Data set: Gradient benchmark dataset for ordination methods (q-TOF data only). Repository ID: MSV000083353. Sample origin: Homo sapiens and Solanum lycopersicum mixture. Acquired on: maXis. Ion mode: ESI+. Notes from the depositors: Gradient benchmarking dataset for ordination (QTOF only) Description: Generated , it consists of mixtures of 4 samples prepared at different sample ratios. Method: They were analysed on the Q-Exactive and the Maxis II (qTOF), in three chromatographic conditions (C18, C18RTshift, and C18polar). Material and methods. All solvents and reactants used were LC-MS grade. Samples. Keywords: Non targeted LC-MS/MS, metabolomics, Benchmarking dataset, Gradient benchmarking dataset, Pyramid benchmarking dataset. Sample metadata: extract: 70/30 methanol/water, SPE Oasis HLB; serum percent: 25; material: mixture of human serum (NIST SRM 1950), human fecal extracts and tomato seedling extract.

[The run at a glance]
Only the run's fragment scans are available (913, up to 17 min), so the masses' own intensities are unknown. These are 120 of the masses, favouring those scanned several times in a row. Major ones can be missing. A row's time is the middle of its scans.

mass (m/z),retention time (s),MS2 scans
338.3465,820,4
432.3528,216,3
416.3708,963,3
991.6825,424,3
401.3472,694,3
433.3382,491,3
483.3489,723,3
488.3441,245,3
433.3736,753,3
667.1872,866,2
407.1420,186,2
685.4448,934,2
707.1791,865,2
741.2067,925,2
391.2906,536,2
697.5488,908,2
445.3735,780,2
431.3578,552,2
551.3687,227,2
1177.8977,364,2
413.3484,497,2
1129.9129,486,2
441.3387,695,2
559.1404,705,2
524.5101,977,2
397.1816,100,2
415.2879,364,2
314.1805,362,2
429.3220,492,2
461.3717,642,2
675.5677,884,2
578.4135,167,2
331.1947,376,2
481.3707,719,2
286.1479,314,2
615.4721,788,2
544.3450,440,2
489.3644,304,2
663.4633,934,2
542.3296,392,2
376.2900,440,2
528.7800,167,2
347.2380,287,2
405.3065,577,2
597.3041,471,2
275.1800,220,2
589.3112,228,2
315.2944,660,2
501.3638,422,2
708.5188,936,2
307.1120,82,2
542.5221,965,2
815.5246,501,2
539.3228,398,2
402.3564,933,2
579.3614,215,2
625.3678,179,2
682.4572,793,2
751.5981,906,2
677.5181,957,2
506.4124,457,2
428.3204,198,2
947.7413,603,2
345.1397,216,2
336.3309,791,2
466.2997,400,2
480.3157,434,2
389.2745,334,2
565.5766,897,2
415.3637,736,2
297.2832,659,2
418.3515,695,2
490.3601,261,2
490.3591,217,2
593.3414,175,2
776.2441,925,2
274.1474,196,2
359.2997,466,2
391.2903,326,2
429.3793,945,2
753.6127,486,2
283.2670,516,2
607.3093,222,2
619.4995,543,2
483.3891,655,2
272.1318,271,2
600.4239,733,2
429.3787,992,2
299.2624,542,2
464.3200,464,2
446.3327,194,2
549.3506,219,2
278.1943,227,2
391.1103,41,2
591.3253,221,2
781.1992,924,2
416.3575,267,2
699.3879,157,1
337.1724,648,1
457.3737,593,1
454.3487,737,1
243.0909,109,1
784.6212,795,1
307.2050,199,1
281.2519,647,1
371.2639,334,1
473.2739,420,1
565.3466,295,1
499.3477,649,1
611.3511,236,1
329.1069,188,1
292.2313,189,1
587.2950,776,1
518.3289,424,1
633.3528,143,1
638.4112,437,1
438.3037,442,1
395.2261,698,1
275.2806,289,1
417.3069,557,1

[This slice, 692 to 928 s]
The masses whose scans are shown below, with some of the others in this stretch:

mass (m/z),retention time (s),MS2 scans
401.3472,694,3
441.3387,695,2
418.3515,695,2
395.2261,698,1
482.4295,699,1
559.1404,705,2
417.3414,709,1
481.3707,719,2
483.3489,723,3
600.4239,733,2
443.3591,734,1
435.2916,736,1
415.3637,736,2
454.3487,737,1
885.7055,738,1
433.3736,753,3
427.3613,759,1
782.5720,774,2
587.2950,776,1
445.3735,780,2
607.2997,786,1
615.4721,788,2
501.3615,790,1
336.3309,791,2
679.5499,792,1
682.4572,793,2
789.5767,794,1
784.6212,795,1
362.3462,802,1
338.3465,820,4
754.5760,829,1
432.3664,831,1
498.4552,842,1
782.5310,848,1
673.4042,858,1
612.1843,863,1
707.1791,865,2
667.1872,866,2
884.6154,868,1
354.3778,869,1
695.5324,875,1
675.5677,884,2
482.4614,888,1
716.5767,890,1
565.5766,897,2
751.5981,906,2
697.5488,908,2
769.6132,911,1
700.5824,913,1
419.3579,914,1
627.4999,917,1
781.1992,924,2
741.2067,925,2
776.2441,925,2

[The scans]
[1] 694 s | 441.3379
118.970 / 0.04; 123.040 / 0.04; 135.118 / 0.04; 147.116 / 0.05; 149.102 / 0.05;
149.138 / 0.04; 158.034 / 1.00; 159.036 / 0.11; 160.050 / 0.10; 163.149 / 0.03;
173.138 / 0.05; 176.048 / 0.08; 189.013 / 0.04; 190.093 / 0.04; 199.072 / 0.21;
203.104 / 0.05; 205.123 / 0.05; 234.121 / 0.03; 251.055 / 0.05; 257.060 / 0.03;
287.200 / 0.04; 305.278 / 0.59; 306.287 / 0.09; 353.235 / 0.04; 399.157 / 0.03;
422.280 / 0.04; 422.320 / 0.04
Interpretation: Best ion formula, uncertain: C27H46NaO3+. Another ion of the same compound would help confirm this.
Peak assignments:
199.072: C11H12NaO2+
205.123: C13H17O2+
305.278: C19H38NaO+

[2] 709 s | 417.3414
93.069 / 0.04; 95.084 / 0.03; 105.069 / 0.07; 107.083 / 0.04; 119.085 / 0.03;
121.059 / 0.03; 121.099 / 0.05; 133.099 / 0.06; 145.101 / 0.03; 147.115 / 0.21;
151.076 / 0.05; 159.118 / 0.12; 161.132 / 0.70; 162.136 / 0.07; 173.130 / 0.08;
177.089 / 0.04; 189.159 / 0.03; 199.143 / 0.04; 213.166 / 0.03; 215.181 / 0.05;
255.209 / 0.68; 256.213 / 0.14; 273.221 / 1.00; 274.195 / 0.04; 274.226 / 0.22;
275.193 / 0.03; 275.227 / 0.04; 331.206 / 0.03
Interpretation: Tigogenin, CC1CCC2(OC1)OC1CC3C4CCC5CC(O)CCC5(C)C4CCC3(C)C1C2C or a close isomer (C27H44O3, [M+H]+). Likely class: Prenol lipids.
Possible structures for C27H44O3 [M+H]+ (probability):
37% Tigogenin, CC1CCC2(OC1)OC1CC3C4CCC5CC(O)CCC5(C)C4CCC3(C)C1C2C
9% CC1CCC2(OC1)OC1CC3C4CCC5CCC(O)CC5(C)C4CCC3(C)C1C2C
3% CC1=C(CCC(C)CO)OC2CC3C4CCC5CC(O)CCC5(C)C4CCC3(C)C12
51% not listed
Peak assignments:
105.069: C8H9+
147.115: C11H15+
151.076: C9H11O2+
159.118: C12H15+
161.132: C12H17+
173.130: C13H17+
215.181: C16H23+
255.209: C19H27+
273.221: C19H29O+

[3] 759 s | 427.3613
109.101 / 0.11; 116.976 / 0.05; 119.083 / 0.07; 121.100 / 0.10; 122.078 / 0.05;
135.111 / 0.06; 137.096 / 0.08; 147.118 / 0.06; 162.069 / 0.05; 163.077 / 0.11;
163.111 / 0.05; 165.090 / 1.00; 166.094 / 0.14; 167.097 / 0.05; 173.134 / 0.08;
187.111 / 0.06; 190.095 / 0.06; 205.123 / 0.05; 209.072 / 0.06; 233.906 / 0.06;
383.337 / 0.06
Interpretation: Best ion formula, uncertain: C29H47O2+. This scan alone may not settle the call.
Possible structures for C29H46O2 [M+H]+ (probability):
10% CC(C)=CCCC(C)=CCCC(C)CCCC1(C)CCc2c(C)c(O)c(C)c(C)c2O1
3% C=CC(C(C)CCC=C(C)CCCC(C)C)C1(C)CCc2c(C)c(O)c(C)c(C)c2O1
3% CC(C)=CCCC(C)CCCC(C)=CCCC1(C)CCc2c(C)c(O)c(C)c(C)c2O1 (in silico)
84% not listed
Peak assignments:
109.101: C8H13+
121.100: C9H13+
137.096: C9H13O+
147.118: C11H15+
163.111: C11H15O+
165.090: C10H13O2+
173.134: C13H17+
187.111: C13H15O+
205.123: C13H17O2+

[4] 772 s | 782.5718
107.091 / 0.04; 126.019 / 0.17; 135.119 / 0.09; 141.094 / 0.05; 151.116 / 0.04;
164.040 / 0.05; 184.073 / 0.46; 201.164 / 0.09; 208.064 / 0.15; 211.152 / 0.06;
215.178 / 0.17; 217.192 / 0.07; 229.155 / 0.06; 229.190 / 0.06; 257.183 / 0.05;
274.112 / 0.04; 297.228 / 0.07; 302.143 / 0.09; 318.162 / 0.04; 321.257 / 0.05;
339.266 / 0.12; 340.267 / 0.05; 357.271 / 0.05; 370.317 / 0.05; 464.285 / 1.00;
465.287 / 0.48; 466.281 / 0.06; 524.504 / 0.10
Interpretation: A weak lead: PC 36:4, C44H80NO8P, [M+H]+.
Peak assignments:
126.019: C5H4NO3+
184.073: C5H15NO4P+
201.164: C15H21+
215.178: C16H23+
524.504: C33H66NO3+

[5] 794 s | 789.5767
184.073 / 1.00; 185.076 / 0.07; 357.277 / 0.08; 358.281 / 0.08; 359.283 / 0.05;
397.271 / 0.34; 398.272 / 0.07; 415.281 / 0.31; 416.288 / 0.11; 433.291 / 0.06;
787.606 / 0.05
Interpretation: A weak lead: PC 34:3;O, C42H78NO9P, [M+NH4]+. This scan alone may not settle the call.
Peak assignments:
184.073: C5H15NO4P+

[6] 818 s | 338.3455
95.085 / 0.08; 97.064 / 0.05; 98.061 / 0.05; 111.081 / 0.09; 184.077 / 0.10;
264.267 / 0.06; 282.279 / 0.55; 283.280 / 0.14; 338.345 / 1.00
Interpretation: A weak lead: FA 22:1 amide, C22H43NO, [M+H]+. This scan alone may not settle the call.
Peak assignments:
95.085: C7H11+
97.064: C6H9O+
98.061: C5H8NO+
111.081: C7H11O+
264.267: C18H34N+
282.279: C18H36NO+
338.345: precursor

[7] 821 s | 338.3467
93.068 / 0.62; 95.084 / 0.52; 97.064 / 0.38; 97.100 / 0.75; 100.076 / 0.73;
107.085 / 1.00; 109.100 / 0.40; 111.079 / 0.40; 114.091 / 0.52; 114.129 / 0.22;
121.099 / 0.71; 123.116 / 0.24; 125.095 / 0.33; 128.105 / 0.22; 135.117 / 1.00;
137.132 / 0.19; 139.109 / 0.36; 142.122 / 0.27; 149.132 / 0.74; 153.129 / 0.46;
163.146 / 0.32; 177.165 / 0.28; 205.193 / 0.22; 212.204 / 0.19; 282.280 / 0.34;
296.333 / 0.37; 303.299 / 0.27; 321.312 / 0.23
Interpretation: Ion C22H44NO+, likely [M+H]+ of C22H43NO; structure open. Likely class: Fatty Acyls.
Peak assignments:
95.084: C7H11+
97.064: C6H9O+
97.100: C7H13+
100.076: C5H10NO+
107.085: C8H11+
109.100: C8H13+
111.079: C7H11O+
114.091: C6H12NO+
114.129: C7H16N+
123.116: C9H15+
125.095: C8H13O+
135.117: C10H15+
137.132: C10H17+
142.122: C8H16NO+
149.132: C11H17+
153.129: C10H17O+
163.146: C12H19+
177.165: C13H21+
282.280: C18H36NO+
296.333: C20H42N+
321.312: C22H41O+

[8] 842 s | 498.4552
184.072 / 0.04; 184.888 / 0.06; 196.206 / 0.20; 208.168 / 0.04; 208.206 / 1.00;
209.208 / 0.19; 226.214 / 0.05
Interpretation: The ion is C30H60NO4+.
Peak assignments:
196.206: C13H26N+
208.206: C14H26N+
226.214: C14H28NO+

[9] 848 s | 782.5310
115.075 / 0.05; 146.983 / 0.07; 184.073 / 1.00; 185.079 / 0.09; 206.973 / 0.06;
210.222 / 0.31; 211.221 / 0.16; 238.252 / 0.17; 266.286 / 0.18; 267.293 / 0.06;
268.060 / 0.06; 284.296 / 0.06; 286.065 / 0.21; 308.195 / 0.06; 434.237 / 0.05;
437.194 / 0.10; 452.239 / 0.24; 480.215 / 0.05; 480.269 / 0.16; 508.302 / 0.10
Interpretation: Best ion formula, uncertain: C43H77NO9P+.
Peak assignments:
115.075: C6H11O2+
146.983: C4H4O4P+
184.073: C5H15NO4P+
210.222: C14H28N+
238.252: C16H32N+
266.286: C18H36N+
284.296: C18H38NO+
308.195: C14H31NO4P+
437.194: C19H34O9P+
452.239: C20H39NO8P+
480.269: C22H43NO8P+
508.302: C24H47NO8P+

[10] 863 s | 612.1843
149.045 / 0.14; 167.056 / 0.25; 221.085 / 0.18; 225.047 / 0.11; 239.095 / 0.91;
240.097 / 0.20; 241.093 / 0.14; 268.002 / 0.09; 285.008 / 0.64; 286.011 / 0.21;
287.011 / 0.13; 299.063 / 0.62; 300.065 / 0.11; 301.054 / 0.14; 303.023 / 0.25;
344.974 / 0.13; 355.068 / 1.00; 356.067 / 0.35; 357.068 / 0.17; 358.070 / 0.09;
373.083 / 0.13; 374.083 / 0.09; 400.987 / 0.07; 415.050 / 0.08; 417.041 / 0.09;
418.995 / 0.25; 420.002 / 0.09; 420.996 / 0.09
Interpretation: Likely siloxane background ion.

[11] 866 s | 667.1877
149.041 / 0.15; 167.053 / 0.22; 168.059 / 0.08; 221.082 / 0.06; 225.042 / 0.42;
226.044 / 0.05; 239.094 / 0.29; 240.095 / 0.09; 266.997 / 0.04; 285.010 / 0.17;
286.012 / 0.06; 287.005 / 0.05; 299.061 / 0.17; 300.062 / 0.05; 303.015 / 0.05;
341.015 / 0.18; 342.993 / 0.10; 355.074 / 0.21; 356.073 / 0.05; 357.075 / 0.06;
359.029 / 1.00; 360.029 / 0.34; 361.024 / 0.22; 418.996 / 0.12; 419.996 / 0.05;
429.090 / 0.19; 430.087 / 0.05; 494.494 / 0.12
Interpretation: Likely siloxane background ion.

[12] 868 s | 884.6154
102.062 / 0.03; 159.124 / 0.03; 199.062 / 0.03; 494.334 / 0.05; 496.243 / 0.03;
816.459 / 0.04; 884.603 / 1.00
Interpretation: A weak lead: Hex2Cer 34:1;O2, C46H87NO13, [M+Na]+. Another ion of the same compound would help confirm this.
Peak assignments:
494.334: C24H48NO9+
496.243: C21H38NO12+
884.603: precursor

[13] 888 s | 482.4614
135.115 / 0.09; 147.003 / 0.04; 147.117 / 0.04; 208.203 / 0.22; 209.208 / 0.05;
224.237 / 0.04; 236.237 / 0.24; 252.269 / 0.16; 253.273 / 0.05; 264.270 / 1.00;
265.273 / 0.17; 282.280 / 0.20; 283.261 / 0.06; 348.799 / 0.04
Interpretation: Ion C30H60NO3+, likely [M+H]+ of C30H59NO3; structure open.
Peak assignments:
224.237: C15H30N+
236.237: C16H30N+
252.269: C17H34N+
264.270: C18H34N+
282.280: C18H36NO+
283.261: C18H35O2+

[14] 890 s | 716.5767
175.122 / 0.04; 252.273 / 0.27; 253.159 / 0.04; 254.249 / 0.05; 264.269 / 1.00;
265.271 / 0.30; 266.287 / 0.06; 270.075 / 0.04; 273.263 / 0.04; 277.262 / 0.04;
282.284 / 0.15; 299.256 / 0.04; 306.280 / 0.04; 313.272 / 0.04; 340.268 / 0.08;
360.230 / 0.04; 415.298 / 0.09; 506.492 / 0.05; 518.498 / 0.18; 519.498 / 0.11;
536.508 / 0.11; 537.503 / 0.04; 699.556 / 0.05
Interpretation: Ion C40H78NO9+, likely [M+H]+ of C40H77NO9; structure open. Likely class: Sphingolipids.
Peak assignments:
253.159: C18H21O+
254.249: C16H32NO+
264.269: C18H34N+
266.287: C18H36N+
313.272: C19H37O3+
360.230: C25H30NO+
506.492: C33H64NO2+
518.498: C34H64NO2+
536.508: C34H66NO3+
537.503: C38H65O+

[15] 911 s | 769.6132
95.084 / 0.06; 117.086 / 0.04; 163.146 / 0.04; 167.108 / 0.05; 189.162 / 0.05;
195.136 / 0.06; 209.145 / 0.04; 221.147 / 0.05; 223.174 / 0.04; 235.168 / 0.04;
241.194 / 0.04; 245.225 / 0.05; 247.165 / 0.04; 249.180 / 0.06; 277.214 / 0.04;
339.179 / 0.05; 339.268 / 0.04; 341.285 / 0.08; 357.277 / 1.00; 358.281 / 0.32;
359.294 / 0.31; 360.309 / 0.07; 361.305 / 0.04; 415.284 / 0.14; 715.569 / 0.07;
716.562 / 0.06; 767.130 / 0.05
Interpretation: Best ion formula, uncertain: C48H82NO6+. The selected precursor is its M+1 isotope peak.

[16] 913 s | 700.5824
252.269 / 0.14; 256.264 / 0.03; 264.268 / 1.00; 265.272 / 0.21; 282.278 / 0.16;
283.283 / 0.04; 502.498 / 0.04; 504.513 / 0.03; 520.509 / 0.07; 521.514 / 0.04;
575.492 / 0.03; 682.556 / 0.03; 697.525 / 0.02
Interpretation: Ion C40H78NO8+, likely [M+H]+ of C40H77NO8; structure open. Likely class: Sphingolipids.
Peak assignments:
252.269: C17H34N+
264.268: C18H34N+
282.278: C18H36NO+
502.498: C34H64NO+
520.509: C34H66NO2+

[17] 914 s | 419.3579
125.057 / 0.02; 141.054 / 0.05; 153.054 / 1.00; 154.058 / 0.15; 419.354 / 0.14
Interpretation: Ion C27H47O3+, likely [M+H]+ of C27H46O3; structure open.
Possible structures for C27H46O3 [M+H]+ (probability):
8% CCCCCCCCCCCCCCCCCCCCC1=CC(=O)C=C(OC)C1=O (in silico)
4% COc1c(O)cc(O)cc1CCC(C)CCCC(C)CCCC(C)CCC=C(C)C
88% not listed
Peak assignments:
141.054: C7H9O3+
153.054: C8H9O3+
419.354: precursor

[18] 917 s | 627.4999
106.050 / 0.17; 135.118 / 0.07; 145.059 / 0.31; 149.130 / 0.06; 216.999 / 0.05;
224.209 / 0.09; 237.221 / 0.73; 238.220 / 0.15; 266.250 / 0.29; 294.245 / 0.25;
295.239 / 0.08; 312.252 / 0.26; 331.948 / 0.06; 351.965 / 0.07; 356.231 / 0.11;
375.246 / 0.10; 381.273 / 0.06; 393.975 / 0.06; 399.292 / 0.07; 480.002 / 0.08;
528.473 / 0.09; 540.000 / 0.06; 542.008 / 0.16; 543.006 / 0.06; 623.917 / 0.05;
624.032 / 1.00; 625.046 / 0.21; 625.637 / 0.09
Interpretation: Best ion formula, uncertain: C40H67O5+. This scan alone may not settle the call. Some main peaks are unassigned, so the spectrum may be mixed.

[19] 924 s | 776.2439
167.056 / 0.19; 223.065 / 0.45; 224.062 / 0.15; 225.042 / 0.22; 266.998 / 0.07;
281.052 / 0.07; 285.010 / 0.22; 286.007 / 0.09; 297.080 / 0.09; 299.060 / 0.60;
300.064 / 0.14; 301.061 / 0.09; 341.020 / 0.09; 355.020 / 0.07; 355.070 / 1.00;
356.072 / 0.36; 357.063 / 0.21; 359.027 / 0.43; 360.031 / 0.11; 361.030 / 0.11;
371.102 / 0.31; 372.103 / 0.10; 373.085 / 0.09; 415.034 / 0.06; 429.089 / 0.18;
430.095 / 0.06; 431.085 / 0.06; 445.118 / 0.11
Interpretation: Likely siloxane background ion.

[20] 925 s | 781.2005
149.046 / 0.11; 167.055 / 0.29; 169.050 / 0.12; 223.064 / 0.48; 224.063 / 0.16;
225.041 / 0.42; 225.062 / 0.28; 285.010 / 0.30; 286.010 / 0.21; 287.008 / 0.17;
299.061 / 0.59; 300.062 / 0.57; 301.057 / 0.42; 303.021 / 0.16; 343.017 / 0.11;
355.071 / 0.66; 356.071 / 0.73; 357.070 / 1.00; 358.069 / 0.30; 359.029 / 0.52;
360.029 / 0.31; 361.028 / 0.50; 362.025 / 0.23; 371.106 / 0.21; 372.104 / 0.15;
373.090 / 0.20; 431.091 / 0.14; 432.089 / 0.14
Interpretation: Likely siloxane background ion.

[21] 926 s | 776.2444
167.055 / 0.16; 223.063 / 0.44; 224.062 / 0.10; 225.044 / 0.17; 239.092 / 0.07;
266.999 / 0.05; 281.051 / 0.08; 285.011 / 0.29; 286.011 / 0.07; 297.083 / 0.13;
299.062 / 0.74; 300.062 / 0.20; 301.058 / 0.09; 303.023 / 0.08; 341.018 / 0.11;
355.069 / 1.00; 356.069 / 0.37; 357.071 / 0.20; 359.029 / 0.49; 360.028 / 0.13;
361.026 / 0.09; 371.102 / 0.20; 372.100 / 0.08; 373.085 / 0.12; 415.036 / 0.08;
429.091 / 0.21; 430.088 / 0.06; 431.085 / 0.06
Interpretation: Likely siloxane background ion.

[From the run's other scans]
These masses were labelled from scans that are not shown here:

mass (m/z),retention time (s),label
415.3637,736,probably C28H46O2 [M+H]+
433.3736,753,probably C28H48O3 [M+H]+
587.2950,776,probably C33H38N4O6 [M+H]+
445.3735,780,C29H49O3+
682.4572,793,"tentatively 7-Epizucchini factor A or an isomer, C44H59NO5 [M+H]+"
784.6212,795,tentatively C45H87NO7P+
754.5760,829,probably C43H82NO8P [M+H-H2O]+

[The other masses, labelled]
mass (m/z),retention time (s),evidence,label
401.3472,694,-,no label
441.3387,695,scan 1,tentatively C27H46NaO3+
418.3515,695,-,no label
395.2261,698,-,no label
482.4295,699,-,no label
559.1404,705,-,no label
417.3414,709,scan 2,"Tigogenin or an isomer, C27H44O3 [M+H]+"
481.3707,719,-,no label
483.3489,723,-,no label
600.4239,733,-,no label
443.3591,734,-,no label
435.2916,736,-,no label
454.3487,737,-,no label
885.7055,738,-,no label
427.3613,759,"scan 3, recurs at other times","tentatively C29H47O2+ (perhaps background, or a peak's tail)"
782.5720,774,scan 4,"tentatively PC 36:4, C44H80NO8P [M+H]+"
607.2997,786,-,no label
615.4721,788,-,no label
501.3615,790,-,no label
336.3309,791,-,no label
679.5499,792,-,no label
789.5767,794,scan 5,"tentatively PC 34:3;O, C42H78NO9P [M+NH4]+"
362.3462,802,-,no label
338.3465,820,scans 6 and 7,"tentatively FA 22:1 amide, C22H43NO [M+H]+, usually a lab contaminant"
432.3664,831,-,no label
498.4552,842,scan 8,C30H60NO4+
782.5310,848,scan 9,tentatively C43H77NO9P+
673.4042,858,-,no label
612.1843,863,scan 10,probably a siloxane background ion
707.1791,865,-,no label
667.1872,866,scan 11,probably a siloxane background ion
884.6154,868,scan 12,"tentatively Hex2Cer 34:1;O2, C46H87NO13 [M+Na]+"
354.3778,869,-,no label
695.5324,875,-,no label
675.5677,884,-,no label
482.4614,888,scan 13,probably C30H59NO3 [M+H]+
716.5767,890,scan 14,probably C40H77NO9 [M+H]+
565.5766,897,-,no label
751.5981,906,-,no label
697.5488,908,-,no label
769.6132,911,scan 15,perhaps an isotope peak of C48H82NO6+
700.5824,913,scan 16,probably C40H77NO8 [M+H]+
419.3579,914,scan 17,probably C27H46O3 [M+H]+
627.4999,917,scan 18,tentatively C40H67O5+ (the spectrum may be mixed)
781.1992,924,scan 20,probably a siloxane background ion
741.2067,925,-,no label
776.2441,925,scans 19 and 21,probably a siloxane background ion